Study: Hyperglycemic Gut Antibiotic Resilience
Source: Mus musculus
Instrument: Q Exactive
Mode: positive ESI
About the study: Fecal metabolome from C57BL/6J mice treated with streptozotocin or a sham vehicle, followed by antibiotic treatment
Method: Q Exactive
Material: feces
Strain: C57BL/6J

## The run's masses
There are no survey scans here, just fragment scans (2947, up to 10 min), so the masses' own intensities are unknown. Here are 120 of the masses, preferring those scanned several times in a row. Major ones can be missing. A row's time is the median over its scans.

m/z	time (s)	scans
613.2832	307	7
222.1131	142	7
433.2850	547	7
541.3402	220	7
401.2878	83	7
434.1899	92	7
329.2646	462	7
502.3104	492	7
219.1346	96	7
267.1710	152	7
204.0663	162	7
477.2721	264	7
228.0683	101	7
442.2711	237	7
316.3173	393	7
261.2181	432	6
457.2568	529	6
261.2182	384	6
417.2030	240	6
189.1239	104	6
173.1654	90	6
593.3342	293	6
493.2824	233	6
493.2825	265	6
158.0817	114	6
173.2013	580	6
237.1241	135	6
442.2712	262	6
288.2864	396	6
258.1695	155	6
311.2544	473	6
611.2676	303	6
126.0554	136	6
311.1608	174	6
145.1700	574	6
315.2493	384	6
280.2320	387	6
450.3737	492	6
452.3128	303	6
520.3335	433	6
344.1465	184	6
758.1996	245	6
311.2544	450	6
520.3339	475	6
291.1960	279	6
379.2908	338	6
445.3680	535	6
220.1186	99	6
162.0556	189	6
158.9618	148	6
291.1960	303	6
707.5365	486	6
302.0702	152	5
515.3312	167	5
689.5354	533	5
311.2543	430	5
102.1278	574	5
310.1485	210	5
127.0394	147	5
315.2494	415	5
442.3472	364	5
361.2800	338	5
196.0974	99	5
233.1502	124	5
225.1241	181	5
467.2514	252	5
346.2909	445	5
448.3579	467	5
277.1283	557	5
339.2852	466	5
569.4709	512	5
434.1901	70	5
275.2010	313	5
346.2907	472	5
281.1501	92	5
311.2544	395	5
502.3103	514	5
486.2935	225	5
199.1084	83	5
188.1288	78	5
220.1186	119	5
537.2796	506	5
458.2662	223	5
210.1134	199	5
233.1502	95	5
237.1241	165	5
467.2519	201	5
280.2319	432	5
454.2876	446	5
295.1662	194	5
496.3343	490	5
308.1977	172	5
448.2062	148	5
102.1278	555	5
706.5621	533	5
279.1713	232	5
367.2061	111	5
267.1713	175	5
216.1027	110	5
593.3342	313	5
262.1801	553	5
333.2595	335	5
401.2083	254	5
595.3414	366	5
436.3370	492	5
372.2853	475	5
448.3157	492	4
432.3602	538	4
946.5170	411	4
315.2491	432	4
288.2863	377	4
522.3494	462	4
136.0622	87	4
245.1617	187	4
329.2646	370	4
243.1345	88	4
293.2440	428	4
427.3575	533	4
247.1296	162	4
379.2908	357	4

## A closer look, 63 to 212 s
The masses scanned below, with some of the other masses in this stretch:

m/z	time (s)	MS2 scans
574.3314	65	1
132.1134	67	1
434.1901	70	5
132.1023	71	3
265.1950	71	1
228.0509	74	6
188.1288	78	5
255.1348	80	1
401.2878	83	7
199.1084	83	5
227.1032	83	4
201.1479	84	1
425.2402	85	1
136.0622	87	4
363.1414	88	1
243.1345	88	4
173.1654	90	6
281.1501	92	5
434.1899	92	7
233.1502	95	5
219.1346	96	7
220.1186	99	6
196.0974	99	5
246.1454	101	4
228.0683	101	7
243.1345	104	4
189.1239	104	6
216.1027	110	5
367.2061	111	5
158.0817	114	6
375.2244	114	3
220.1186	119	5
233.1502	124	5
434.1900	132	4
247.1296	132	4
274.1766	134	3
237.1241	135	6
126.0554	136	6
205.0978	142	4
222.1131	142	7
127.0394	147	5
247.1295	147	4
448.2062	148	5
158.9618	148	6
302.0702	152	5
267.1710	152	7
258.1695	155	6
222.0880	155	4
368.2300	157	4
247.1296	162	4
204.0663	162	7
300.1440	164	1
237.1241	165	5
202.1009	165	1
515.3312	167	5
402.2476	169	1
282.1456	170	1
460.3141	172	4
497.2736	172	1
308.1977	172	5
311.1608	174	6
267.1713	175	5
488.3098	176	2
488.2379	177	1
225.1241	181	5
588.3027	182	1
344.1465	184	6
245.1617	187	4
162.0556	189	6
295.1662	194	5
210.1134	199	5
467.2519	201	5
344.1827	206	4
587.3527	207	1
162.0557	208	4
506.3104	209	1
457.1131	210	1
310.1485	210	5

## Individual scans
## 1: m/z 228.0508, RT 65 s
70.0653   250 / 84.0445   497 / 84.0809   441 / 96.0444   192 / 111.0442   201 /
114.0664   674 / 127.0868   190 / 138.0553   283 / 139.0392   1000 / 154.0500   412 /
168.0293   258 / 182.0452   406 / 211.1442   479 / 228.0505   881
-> C9H10NO6+; most likely C9H9NO6 as [M+H]+. No structure assigned. Estimated probability 0.75.
Fragment ions: m/z 228.0505 C9H10NO6+ (precursor); m/z 182.0452 C8H8NO4+ (CH2O2 lost); m/z 168.0293 C7H6NO4+ (C2H4O2 lost); m/z 154.0500 C7H8NO3+ (C2H2O3 lost); m/z 139.0392 C7H7O3+ (C2H3NO3 lost); m/z 138.0553 C7H8NO2+ (C2H2O4 lost); m/z 111.0442 C6H7O2+; m/z 96.0444 C5H6NO+; m/z 84.0445 C4H6NO+

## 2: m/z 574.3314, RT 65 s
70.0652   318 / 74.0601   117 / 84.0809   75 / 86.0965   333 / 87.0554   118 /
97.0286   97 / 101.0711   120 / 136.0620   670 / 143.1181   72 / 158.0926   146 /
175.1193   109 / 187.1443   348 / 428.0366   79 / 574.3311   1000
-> C23H44N9O8+; most likely C23H43N9O8 as [M+H]+. No structure assigned. Estimated probability 0.85. Class: Polypeptides. This scan alone may not settle the call.
Candidates for C23H43N9O8 [M+H]+, with the chance of each: CC(C)CC(NC(=O)C(N)C(C)O)C(=O)NC(CC(N)=O)C(=O)NC(C)C(=O)NC(CCCNC(=N)N)C(=O)O (in silico) 0.11; not listed 0.89
Fragment ions: m/z 574.3311 C23H44N9O8+ (precursor); m/z 187.1443 C9H19N2O2+; m/z 175.1193 C6H15N4O2+; m/z 158.0926 C6H12N3O2+; m/z 143.1181 C7H15N2O+; m/z 136.0620 C5H6N5+; m/z 101.0711 C4H9N2O+; m/z 97.0286 C5H5O2+; m/z 87.0554 C3H7N2O+; m/z 86.0965 C5H12N+; m/z 84.0809 C5H10N+; m/z 74.0601 C3H8NO+; m/z 70.0652 C4H8N+

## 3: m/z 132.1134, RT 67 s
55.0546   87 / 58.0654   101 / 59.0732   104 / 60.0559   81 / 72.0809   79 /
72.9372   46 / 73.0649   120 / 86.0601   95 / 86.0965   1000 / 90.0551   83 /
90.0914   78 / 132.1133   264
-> C5H14N3O+; most likely C5H13N3O as [M+H]+. No structure assigned.

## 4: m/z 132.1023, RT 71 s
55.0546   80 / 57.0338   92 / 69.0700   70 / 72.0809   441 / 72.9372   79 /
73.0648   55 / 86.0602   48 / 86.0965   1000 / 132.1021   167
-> Tentatively Leucine, CC(C)CC(N)C(=O)O or a related isomer (C6H13NO2, [M+H]+). Estimated probability 0.52.
Fragment ions: m/z 132.1021 C6H14NO2+ (precursor); m/z 86.0965 C5H12N+ (CH2O2 lost); m/z 86.0602 C4H8NO+ (C2H6O lost); m/z 73.0648 C4H9O+ (C2H5NO lost); m/z 72.0809 C4H10N+ (C2H4O2 lost); m/z 69.0700 C5H9+ (CH5NO2 lost); m/z 57.0338 C3H5O+ (C3H9NO lost); m/z 55.0546 C4H7+ (C2H7NO2 lost)

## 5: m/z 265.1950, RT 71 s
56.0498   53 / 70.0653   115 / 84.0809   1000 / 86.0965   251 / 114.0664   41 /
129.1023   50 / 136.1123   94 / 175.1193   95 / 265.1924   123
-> Ranked ion formulas (unconfirmed): C12H29N2O2S+, score 0.28. Fragments with one fitting formula: 86.0965 C5H12N+, 56.0498 C3H6N+. Commonly read as 86.0965 (leucine or isoleucine immonium), though other structures fit.

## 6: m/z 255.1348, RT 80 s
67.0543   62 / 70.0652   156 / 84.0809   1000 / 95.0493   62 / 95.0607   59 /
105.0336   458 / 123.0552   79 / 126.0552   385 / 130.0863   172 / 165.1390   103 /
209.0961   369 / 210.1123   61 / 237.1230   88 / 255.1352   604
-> Ion formula probably C12H19N2O4+. Estimated probability 0.81. Class: Carboxylic acids and derivatives. May be an in-source fragment.
Fragment ions: m/z 255.1352 C12H19N2O4+ (precursor); m/z 237.1230 C12H17N2O3+ (H2O lost); m/z 210.1123 C11H16NO3+ (CH3NO lost); m/z 165.1390 C10H17N2+ (C2H2O4 lost); m/z 130.0863 C6H12NO2+; m/z 126.0552 C6H8NO2+; m/z 123.0552 C6H7N2O+; m/z 105.0336 C7H5O+; m/z 95.0607 C5H7N2+; m/z 95.0493 C6H7O+; m/z 84.0809 C5H10N+; m/z 70.0652 C4H8N+; m/z 67.0543 C5H7+

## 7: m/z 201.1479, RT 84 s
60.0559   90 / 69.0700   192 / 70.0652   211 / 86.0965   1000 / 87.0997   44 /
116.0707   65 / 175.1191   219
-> Fragments with one fitting formula: 69.0700 C5H9+.

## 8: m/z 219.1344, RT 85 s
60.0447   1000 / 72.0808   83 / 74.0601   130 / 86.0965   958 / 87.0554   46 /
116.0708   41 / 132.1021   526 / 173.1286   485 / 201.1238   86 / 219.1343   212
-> C9H19N2O4+; most likely C9H18N2O4 as [M+H]+. No structure assigned. Estimated probability 0.97. Class: Carboxylic acids and derivatives.
Fragment ions: m/z 219.1343 C9H19N2O4+ (precursor); m/z 201.1238 C9H17N2O3+ (H2O lost); m/z 173.1286 C8H17N2O2+ (CH2O2 lost); m/z 132.1021 C6H14NO2+ (C3H5NO2 lost); m/z 116.0708 C5H10NO2+; m/z 87.0554 C3H7N2O+; m/z 86.0965 C5H12N+; m/z 74.0601 C3H8NO+; m/z 72.0808 C4H10N+; m/z 60.0447 C2H6NO+

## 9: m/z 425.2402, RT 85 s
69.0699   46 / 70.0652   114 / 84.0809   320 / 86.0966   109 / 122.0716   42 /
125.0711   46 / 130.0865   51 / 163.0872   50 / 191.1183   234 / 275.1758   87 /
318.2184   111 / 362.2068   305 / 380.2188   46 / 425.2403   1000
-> C20H33N4O6+; most likely C20H32N4O6 as [M+H]+. No structure assigned. Estimated probability 0.70. Class: Carboxylic acids and derivatives.
Fragment ions: m/z 425.2403 C20H33N4O6+ (precursor); m/z 380.2188 C19H30N3O5+ (CH3NO lost); m/z 362.2068 C19H28N3O4+ (CH5NO2 lost); m/z 318.2184 C18H28N3O2+; m/z 275.1758 C16H23N2O2+; m/z 191.1183 C11H15N2O+; m/z 163.0872 C9H11N2O+; m/z 130.0865 C6H12NO2+; m/z 125.0711 C6H9N2O+; m/z 122.0716 C6H8N3+; m/z 86.0966 C5H12N+; m/z 84.0809 C5H10N+; m/z 70.0652 C4H8N+; m/z 69.0699 C5H9+

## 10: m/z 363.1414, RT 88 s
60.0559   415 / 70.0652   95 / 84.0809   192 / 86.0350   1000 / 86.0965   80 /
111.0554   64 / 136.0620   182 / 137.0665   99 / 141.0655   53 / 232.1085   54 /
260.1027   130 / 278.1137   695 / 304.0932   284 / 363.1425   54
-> Fragments with one fitting formula: 141.0655 C6H9N2O2+, 136.0620 C5H6N5+, 111.0554 C5H7N2O+, 86.0965 C5H12N+, 84.0809 C5H10N+, 70.0652 C4H8N+. Commonly read as 136.0620 (protonated adenine), 84.0809 (lysine or pipecolate immonium), though other structures fit.

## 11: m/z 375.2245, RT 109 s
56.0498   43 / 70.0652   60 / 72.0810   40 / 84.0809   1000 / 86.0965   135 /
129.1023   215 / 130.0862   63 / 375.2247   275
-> C16H31N4O6+; most likely C16H30N4O6 as [M+H]+. No structure assigned. Estimated probability 0.97.
Candidates for C16H30N4O6 [M+H]+, with the chance of each: isoleucylaspartyllysine, CCC(C)C(N)C(=O)NC(CC(=O)O)C(=O)NC(CCCCN)C(=O)O 0.24; leucylaspartyllysine, CC(C)CC(N)C(=O)NC(CC(=O)O)C(=O)NC(CCCCN)C(=O)O 0.07; not listed 0.69
Fragment ions: m/z 375.2247 C16H31N4O6+ (precursor); m/z 130.0862 C6H12NO2+; m/z 129.1023 C6H13N2O+; m/z 86.0965 C5H12N+; m/z 84.0809 C5H10N+; m/z 72.0810 C4H10N+; m/z 70.0652 C4H8N+; m/z 56.0498 C3H6N+

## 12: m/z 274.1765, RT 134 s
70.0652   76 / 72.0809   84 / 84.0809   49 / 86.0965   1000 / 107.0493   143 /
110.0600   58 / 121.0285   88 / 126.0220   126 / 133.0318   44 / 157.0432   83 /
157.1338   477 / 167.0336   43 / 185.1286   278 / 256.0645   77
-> C12H24N3O4+; most likely C12H23N3O4 as [M+H]+. No structure assigned. Estimated probability 0.96.
Candidates for C12H23N3O4 [M+H]+, with the chance of each: Ile-Ala-Ala, CCC(C)C(N)C(=O)NC(C)C(=O)NC(C)C(=O)O 0.13; Leu-Ala-Ala, CC(C)CC(N)C(=O)NC(C)C(=O)NC(C)C(=O)O 0.07; Ala-Ile-Ala, CCC(C)C(NC(=O)C(C)N)C(=O)NC(C)C(=O)O 0.05; Ala-Leu-Ala, CC(C)CC(NC(=O)C(C)N)C(=O)NC(C)C(=O)O 0.03; not listed 0.72
Fragment ions: m/z 185.1286 C9H17N2O2+ (C3H7NO2 lost); m/z 157.1338 C8H17N2O+; m/z 121.0285 C7H5O2+; m/z 110.0600 C6H8NO+; m/z 107.0493 C7H7O+; m/z 86.0965 C5H12N+; m/z 84.0809 C5H10N+; m/z 72.0809 C4H10N+; m/z 70.0652 C4H8N+

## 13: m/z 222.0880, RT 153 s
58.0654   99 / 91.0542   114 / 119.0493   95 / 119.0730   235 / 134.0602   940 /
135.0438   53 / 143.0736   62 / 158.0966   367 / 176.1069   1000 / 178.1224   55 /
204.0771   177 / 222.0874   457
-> C10H12N3O3+; most likely C10H11N3O3 as [M+H]+. No structure assigned. Estimated probability 0.83.
Fragment ions: m/z 222.0874 C10H12N3O3+ (precursor); m/z 204.0771 C10H10N3O2+ (H2O lost); m/z 135.0438 C8H7O2+ (C2H5N3O lost); m/z 134.0602 C8H8NO+ (C2H4N2O2 lost); m/z 119.0730 C8H9N+•; m/z 119.0493 C8H7O+; m/z 91.0542 C7H7+; m/z 58.0654 C3H8N+

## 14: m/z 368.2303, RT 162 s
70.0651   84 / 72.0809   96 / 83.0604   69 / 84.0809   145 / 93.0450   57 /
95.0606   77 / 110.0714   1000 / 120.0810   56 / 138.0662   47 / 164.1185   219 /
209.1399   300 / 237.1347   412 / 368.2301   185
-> C17H30N5O4+; most likely C17H29N5O4 as [M+H]+. No structure assigned. Estimated probability 0.98.
Candidates for C17H29N5O4 [M+H]+, with the chance of each: CC(C)CC(NC(=O)C(NC(=O)C(N)Cc1cnc[nH]1)C(C)C)C(=O)O 0.12; CCC(C)C(NC(=O)C(NC(=O)C(N)Cc1cnc[nH]1)C(C)C)C(=O)O 0.09; not listed 0.79
Fragment ions: m/z 368.2301 C17H30N5O4+ (precursor); m/z 237.1347 C11H17N4O2+; m/z 209.1399 C10H17N4O+; m/z 164.1185 C9H14N3+; m/z 138.0662 C6H8N3O+; m/z 120.0810 C8H10N+; m/z 110.0714 C5H8N3+; m/z 95.0606 C5H7N2+; m/z 93.0450 C5H5N2+; m/z 84.0809 C5H10N+; m/z 83.0604 C4H7N2+; m/z 72.0809 C4H10N+; m/z 70.0651 C4H8N+

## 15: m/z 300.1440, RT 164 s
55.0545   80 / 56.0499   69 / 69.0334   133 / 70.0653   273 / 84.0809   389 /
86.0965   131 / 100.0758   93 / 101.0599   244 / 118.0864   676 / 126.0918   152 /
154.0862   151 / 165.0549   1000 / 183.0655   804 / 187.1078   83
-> Ion formula probably C14H22NO6+. Estimated probability 0.53.
Fragment ions: m/z 183.0655 C9H11O4+; m/z 165.0549 C9H9O3+; m/z 154.0862 C8H12NO2+; m/z 126.0918 C7H12NO+; m/z 118.0864 C5H12NO2+; m/z 101.0599 C5H9O2+; m/z 100.0758 C5H10NO+; m/z 86.0965 C5H12N+; m/z 84.0809 C5H10N+; m/z 70.0653 C4H8N+; m/z 69.0334 C4H5O+; m/z 56.0499 C3H6N+; m/z 55.0545 C4H7+

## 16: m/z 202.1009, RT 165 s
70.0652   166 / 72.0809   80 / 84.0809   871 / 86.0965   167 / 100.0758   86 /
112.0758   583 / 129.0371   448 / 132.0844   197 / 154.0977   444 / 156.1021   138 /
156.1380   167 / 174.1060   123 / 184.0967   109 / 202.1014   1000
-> Ion formula probably C8H16N3OS+. Estimated probability 0.54.
Fragment ions: m/z 202.1014 C8H16N3OS+ (precursor); m/z 174.1060 C7H16N3S+ (CO lost); m/z 154.0977 C7H12N3O+ (CH4S lost); m/z 132.0844 C6H14NS+ (C2H2N2O lost); m/z 129.0371 C6H9OS+ (C2H7N3 lost); m/z 112.0758 C6H10NO+ (C2H6N2S lost); m/z 100.0758 C5H10NO+; m/z 86.0965 C5H12N+; m/z 84.0809 C5H10N+; m/z 72.0809 C4H10N+; m/z 70.0652 C4H8N+

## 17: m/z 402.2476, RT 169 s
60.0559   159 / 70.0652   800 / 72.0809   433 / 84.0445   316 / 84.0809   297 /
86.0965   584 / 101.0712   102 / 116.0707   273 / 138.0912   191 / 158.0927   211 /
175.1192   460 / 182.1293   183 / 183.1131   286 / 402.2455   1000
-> C16H32N7O5+; most likely C16H31N7O5 as [M+H]+. No structure assigned. Estimated probability 0.96. Class: Polypeptides.
Candidates for C16H31N7O5 [M+H]+, with the chance of each: Asn-Leu-Arg, CC(C)CC(NC(=O)C(N)CC(N)=O)C(=O)NC(CCCN=C(N)N)C(=O)O 0.10; asparagylisoleucylarginine, CCC(C)C(NC(=O)C(N)CC(N)=O)C(=O)NC(CCCN=C(N)N)C(=O)O 0.07; not listed 0.83
Fragment ions: m/z 402.2455 C16H32N7O5+ (precursor); m/z 183.1131 C9H15N2O2+; m/z 182.1293 C9H16N3O+; m/z 175.1192 C6H15N4O2+; m/z 158.0927 C6H12N3O2+; m/z 138.0912 C8H12NO+; m/z 116.0707 C5H10NO2+; m/z 101.0712 C4H9N2O+; m/z 86.0965 C5H12N+; m/z 84.0809 C5H10N+; m/z 84.0445 C4H6NO+; m/z 72.0809 C4H10N+; m/z 70.0652 C4H8N+

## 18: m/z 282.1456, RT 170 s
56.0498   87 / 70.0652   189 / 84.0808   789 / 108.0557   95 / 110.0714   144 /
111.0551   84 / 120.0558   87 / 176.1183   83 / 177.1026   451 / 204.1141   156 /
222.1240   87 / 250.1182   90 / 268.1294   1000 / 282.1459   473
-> Ion formula probably C13H20N3O4+. Estimated probability 0.56.
Candidates for C13H19N3O4 [M+H]+, with the chance of each: COC(=O)c1ccc(NCCCCC(N)C(=O)O)cn1 (in silico) 0.17; not listed 0.83
Fragment ions: m/z 282.1459 C13H20N3O4+ (precursor); m/z 268.1294 C12H18N3O4+ (CH2 lost); m/z 250.1182 C12H16N3O3+ (CH4O lost); m/z 222.1240 C11H16N3O2+ (C2H4O2 lost); m/z 204.1141 C11H14N3O+ (C2H6O3 lost); m/z 177.1026 C10H13N2O+; m/z 176.1183 C10H14N3+; m/z 120.0558 C6H6N3+; m/z 111.0551 C5H7N2O+; m/z 110.0714 C5H8N3+; m/z 108.0557 C5H6N3+; m/z 84.0808 C5H10N+; m/z 70.0652 C4H8N+; m/z 56.0498 C3H6N+

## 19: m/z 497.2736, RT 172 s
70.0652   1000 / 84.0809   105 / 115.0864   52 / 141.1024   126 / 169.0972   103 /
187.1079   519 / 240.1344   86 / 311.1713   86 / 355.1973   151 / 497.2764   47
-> Ranked ion formulas (unconfirmed): C22H37N6O7+, score 0.12. Fragments with one fitting formula: 141.1024 C7H13N2O+, 115.0864 C5H11N2O+, 84.0809 C5H10N+, 70.0652 C4H8N+. Commonly read as 70.0652 (proline immonium), though other structures fit.

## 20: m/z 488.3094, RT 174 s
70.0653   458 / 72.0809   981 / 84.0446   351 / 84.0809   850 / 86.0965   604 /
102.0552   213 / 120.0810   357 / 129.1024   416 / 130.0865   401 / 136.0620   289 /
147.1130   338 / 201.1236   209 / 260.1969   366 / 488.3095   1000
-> C22H42N5O7+; most likely C22H41N5O7 as [M+H]+. No structure assigned. Estimated probability 0.84.
Fragment ions: m/z 488.3095 C22H42N5O7+ (precursor); m/z 260.1969 C12H26N3O3+; m/z 201.1236 C9H17N2O3+; m/z 147.1130 C6H15N2O2+; m/z 136.0620 C5H6N5+; m/z 130.0865 C6H12NO2+; m/z 129.1024 C6H13N2O+; m/z 120.0810 C8H10N+; m/z 102.0552 C4H8NO2+; m/z 86.0965 C5H12N+; m/z 84.0809 C5H10N+; m/z 84.0446 C4H6NO+; m/z 72.0809 C4H10N+; m/z 70.0653 C4H8N+

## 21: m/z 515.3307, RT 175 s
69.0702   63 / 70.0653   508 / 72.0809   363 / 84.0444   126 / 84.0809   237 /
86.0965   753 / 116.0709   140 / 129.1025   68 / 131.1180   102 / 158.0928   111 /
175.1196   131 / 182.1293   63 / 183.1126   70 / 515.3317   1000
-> Ion formula probably C22H43N8O6+. Estimated probability 0.71.
Fragment ions: m/z 515.3317 C22H43N8O6+ (precursor); m/z 183.1126 C9H15N2O2+; m/z 182.1293 C9H16N3O+; m/z 175.1196 C6H15N4O2+; m/z 158.0928 C6H12N3O2+; m/z 131.1180 C6H15N2O+; m/z 129.1025 C6H13N2O+; m/z 116.0709 C5H10NO2+; m/z 86.0965 C5H12N+; m/z 84.0809 C5H10N+; m/z 84.0444 C4H6NO+; m/z 72.0809 C4H10N+; m/z 70.0653 C4H8N+; m/z 69.0702 C5H9+

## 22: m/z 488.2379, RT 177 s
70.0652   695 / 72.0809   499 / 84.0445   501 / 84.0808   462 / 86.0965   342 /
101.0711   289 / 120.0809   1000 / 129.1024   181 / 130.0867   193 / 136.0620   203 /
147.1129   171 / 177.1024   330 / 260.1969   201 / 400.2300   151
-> Fragments with one fitting formula: 147.1129 C6H15N2O2+, 136.0620 C5H6N5+, 130.0867 C6H12NO2+, 129.1024 C6H13N2O+, 120.0809 C8H10N+, 101.0711 C4H9N2O+, 86.0965 C5H12N+, 84.0808 C5H10N+, 84.0445 C4H6NO+, 72.0809 C4H10N+, 70.0652 C4H8N+. Commonly read as 136.0620 (protonated adenine), 120.0809 (phenylalanine immonium), 86.0965 (leucine or isoleucine immonium), though other structures fit.

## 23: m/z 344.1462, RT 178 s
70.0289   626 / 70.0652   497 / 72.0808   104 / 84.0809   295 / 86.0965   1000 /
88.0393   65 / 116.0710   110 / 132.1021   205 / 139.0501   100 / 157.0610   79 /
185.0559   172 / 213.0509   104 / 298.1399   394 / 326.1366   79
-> C14H22N3O7+; most likely C14H21N3O7 as [M+H]+. No structure assigned. This scan alone may not settle the call. Estimated probability 0.82.
Fragment ions: m/z 298.1399 C13H20N3O5+ (CH2O2 lost); m/z 213.0509 C8H9N2O5+; m/z 185.0559 C7H9N2O4+; m/z 157.0610 C6H9N2O3+; m/z 139.0501 C6H7N2O2+; m/z 132.1021 C6H14NO2+; m/z 116.0710 C5H10NO2+; m/z 88.0393 C3H6NO2+; m/z 86.0965 C5H12N+; m/z 84.0809 C5H10N+; m/z 72.0808 C4H10N+; m/z 70.0652 C4H8N+; m/z 70.0289 C3H4NO+

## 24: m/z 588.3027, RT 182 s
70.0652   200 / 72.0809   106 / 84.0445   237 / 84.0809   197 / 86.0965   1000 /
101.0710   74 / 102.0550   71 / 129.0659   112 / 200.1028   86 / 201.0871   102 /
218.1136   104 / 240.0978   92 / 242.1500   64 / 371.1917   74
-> C24H42N7O10+; most likely C24H41N7O10 as [M+H]+. No structure assigned. Estimated probability 0.89. Class: Polypeptides.
Fragment ions: m/z 242.1500 C11H20N3O3+; m/z 240.0978 C10H14N3O4+; m/z 218.1136 C8H16N3O4+; m/z 201.0871 C8H13N2O4+; m/z 200.1028 C8H14N3O3+; m/z 129.0659 C5H9N2O2+; m/z 102.0550 C4H8NO2+; m/z 101.0710 C4H9N2O+; m/z 86.0965 C5H12N+; m/z 84.0809 C5H10N+; m/z 84.0445 C4H6NO+; m/z 72.0809 C4H10N+; m/z 70.0652 C4H8N+

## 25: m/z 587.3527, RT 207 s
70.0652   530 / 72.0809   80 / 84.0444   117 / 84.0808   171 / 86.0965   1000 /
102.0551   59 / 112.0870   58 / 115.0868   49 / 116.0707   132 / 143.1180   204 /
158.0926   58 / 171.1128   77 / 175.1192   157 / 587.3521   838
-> Fragments with one fitting formula: 158.0926 C6H12N3O2+, 143.1180 C7H15N2O+, 116.0707 C5H10NO2+, 112.0870 C5H10N3+, 102.0551 C4H8NO2+, 86.0965 C5H12N+, 84.0808 C5H10N+, 84.0444 C4H6NO+, 72.0809 C4H10N+, 70.0652 C4H8N+. Commonly read as 86.0965 (leucine or isoleucine immonium), 84.0808 (lysine or pipecolate immonium), 70.0652 (proline immonium), though other structures fit.

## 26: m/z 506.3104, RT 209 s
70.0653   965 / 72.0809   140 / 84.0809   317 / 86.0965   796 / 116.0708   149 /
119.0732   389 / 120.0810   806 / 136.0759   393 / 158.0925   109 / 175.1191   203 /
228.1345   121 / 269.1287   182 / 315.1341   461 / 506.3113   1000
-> Fragments with one fitting formula: 158.0925 C6H12N3O2+, 136.0759 C8H10NO+, 120.0810 C8H10N+, 116.0708 C5H10NO2+, 86.0965 C5H12N+, 84.0809 C5H10N+, 72.0809 C4H10N+, 70.0653 C4H8N+. Commonly read as 136.0759 (tyrosine immonium), 120.0810 (phenylalanine immonium), 86.0965 (leucine or isoleucine immonium), though other structures fit.

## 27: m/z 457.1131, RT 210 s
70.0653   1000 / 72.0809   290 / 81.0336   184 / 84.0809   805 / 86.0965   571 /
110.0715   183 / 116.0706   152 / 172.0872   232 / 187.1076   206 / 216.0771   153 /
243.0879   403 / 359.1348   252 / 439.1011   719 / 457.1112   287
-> [M+H]+ of C17H21N4O9P; best candidate, uncertain: flavin mononucleotide, Cc1cc2nc3c(O)nc(=O)nc-3n(CC(O)C(O)C(O)COP(=O)(O)O)c2cc1C. Estimated probability 0.60.
Candidates for C17H21N4O9P [M+H]+, with the chance of each: flavin mononucleotide, Cc1cc2nc3c(O)nc(=O)nc-3n(CC(O)C(O)C(O)COP(=O)(O)O)c2cc1C 0.60; Cc1cc2nc3c(=O)[nH]c(=O)nc-3n(CC(O)C(OP(=O)(O)O)C(O)CO)c2cc1C 0.14; Cc1cc2nc3c(=O)[nH]c(=O)nc-3n(CC(O)C(O)C(CO)OP(=O)(O)O)c2cc1C 0.09; Cc1ccc2c(nc3c(=O)[nH]c(=O)nc-3n2CC(O)C(O)C(O)COP(=O)(O)O)c1C 0.06; Cc1cc2nc3c(=O)n(P(=O)(O)O)c(=O)nc-3n(CC(O)C(O)C(O)CO)c2cc1C 0.05; not listed 0.06
Fragment ions: m/z 457.1112 C17H22N4O9P+ (precursor); m/z 439.1011 C17H20N4O8P+ (H2O lost); m/z 359.1348 C17H19N4O5+ (H3PO4 lost); m/z 243.0879 C12H11N4O2+; m/z 216.0771 C11H10N3O2+; m/z 187.1076 C8H15N2O3+; m/z 172.0872 C10H10N3+; m/z 116.0706 C5H10NO2+; m/z 110.0715 C5H8N3+; m/z 86.0965 C5H12N+; m/z 84.0809 C5H10N+; m/z 81.0336 C5H5O+; m/z 72.0809 C4H10N+; m/z 70.0653 C4H8N+

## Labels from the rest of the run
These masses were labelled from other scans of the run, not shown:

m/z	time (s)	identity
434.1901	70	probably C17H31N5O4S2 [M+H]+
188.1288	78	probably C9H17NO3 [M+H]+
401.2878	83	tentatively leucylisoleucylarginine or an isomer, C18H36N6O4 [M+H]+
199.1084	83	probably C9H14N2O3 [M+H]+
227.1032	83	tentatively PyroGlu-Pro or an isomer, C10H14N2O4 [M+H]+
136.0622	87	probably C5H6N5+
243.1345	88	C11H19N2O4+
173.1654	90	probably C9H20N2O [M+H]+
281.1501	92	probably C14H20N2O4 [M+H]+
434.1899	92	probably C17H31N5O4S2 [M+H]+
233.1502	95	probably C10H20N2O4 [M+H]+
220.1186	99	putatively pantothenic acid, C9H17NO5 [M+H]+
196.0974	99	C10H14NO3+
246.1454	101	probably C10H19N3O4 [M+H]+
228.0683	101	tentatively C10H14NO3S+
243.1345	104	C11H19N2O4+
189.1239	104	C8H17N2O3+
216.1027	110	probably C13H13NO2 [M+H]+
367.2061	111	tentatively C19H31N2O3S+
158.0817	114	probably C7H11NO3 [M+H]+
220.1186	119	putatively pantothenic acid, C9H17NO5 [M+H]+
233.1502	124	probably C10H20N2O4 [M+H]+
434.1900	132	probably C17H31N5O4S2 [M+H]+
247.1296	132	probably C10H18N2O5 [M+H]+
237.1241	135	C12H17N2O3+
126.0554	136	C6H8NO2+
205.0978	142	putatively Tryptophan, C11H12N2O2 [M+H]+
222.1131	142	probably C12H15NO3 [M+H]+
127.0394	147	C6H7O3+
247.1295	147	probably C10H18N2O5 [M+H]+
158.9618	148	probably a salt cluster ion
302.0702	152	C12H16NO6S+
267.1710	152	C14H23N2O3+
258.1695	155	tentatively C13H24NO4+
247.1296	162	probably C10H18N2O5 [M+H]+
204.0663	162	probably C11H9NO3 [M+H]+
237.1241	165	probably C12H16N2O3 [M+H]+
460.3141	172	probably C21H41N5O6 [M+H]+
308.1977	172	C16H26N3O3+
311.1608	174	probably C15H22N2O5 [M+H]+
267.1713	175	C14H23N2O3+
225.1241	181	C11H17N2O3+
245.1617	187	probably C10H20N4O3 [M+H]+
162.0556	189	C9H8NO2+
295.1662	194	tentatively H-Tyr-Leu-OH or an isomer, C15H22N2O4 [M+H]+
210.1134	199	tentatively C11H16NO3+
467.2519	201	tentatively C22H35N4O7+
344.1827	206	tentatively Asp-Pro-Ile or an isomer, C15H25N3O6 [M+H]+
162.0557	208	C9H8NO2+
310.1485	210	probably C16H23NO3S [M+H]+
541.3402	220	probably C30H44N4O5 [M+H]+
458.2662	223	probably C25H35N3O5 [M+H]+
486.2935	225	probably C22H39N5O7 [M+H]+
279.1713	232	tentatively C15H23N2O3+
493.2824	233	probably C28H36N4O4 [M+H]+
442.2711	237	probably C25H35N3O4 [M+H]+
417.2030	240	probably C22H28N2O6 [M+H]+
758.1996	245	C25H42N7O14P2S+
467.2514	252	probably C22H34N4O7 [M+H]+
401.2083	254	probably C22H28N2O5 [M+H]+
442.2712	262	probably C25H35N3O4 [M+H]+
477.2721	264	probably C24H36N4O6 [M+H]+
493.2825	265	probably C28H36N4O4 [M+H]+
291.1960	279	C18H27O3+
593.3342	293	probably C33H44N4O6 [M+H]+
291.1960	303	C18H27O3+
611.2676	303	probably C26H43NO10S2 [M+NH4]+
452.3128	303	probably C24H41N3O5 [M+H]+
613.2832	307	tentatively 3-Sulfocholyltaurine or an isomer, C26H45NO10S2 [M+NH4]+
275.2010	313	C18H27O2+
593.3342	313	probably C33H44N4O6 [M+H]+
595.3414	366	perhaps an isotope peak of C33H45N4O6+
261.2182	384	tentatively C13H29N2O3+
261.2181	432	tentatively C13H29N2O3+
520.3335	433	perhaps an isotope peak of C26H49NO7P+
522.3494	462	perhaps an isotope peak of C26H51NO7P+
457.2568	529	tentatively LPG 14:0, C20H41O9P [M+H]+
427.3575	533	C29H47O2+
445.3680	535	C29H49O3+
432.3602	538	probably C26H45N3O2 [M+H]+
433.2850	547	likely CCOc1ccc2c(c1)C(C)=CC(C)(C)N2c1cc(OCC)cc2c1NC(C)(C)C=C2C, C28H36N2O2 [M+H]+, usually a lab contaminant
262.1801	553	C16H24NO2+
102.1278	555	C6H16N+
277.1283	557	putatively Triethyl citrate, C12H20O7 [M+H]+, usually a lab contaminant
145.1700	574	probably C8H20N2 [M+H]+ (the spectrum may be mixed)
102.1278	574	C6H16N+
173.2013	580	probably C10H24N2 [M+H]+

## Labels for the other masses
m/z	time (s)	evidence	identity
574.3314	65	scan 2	probably C23H43N9O8 [M+H]+
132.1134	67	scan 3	probably C5H13N3O [M+H]+
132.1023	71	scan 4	tentatively Leucine or an isomer, C6H13NO2 [M+H]+
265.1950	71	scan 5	unknown
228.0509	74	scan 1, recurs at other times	probably C9H9NO6 [M+H]+ (perhaps background, or a peak's tail)
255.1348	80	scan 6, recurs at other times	tentatively C12H19N2O4+ (perhaps background, or a peak's tail)
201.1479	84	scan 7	unknown
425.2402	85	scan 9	probably C20H32N4O6 [M+H]+
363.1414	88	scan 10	unknown
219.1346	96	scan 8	probably C9H18N2O4 [M+H]+
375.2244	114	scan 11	probably C16H30N4O6 [M+H]+
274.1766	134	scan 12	probably C12H23N3O4 [M+H]+
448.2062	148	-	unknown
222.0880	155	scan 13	probably C10H11N3O3 [M+H]+
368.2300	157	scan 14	probably C17H29N5O4 [M+H]+
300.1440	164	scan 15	tentatively C14H22NO6+
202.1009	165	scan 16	tentatively C8H16N3OS+
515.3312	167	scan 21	tentatively C22H43N8O6+
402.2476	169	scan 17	probably C16H31N7O5 [M+H]+
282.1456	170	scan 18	tentatively C13H20N3O4+
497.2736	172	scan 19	unknown
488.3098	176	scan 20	probably C22H41N5O7 [M+H]+
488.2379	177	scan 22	unknown
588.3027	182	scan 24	probably C24H41N7O10 [M+H]+
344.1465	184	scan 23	probably C14H21N3O7 [M+H]+
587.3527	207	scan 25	unknown
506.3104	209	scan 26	unknown
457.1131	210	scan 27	tentatively flavin mononucleotide, C17H21N4O9P [M+H]+
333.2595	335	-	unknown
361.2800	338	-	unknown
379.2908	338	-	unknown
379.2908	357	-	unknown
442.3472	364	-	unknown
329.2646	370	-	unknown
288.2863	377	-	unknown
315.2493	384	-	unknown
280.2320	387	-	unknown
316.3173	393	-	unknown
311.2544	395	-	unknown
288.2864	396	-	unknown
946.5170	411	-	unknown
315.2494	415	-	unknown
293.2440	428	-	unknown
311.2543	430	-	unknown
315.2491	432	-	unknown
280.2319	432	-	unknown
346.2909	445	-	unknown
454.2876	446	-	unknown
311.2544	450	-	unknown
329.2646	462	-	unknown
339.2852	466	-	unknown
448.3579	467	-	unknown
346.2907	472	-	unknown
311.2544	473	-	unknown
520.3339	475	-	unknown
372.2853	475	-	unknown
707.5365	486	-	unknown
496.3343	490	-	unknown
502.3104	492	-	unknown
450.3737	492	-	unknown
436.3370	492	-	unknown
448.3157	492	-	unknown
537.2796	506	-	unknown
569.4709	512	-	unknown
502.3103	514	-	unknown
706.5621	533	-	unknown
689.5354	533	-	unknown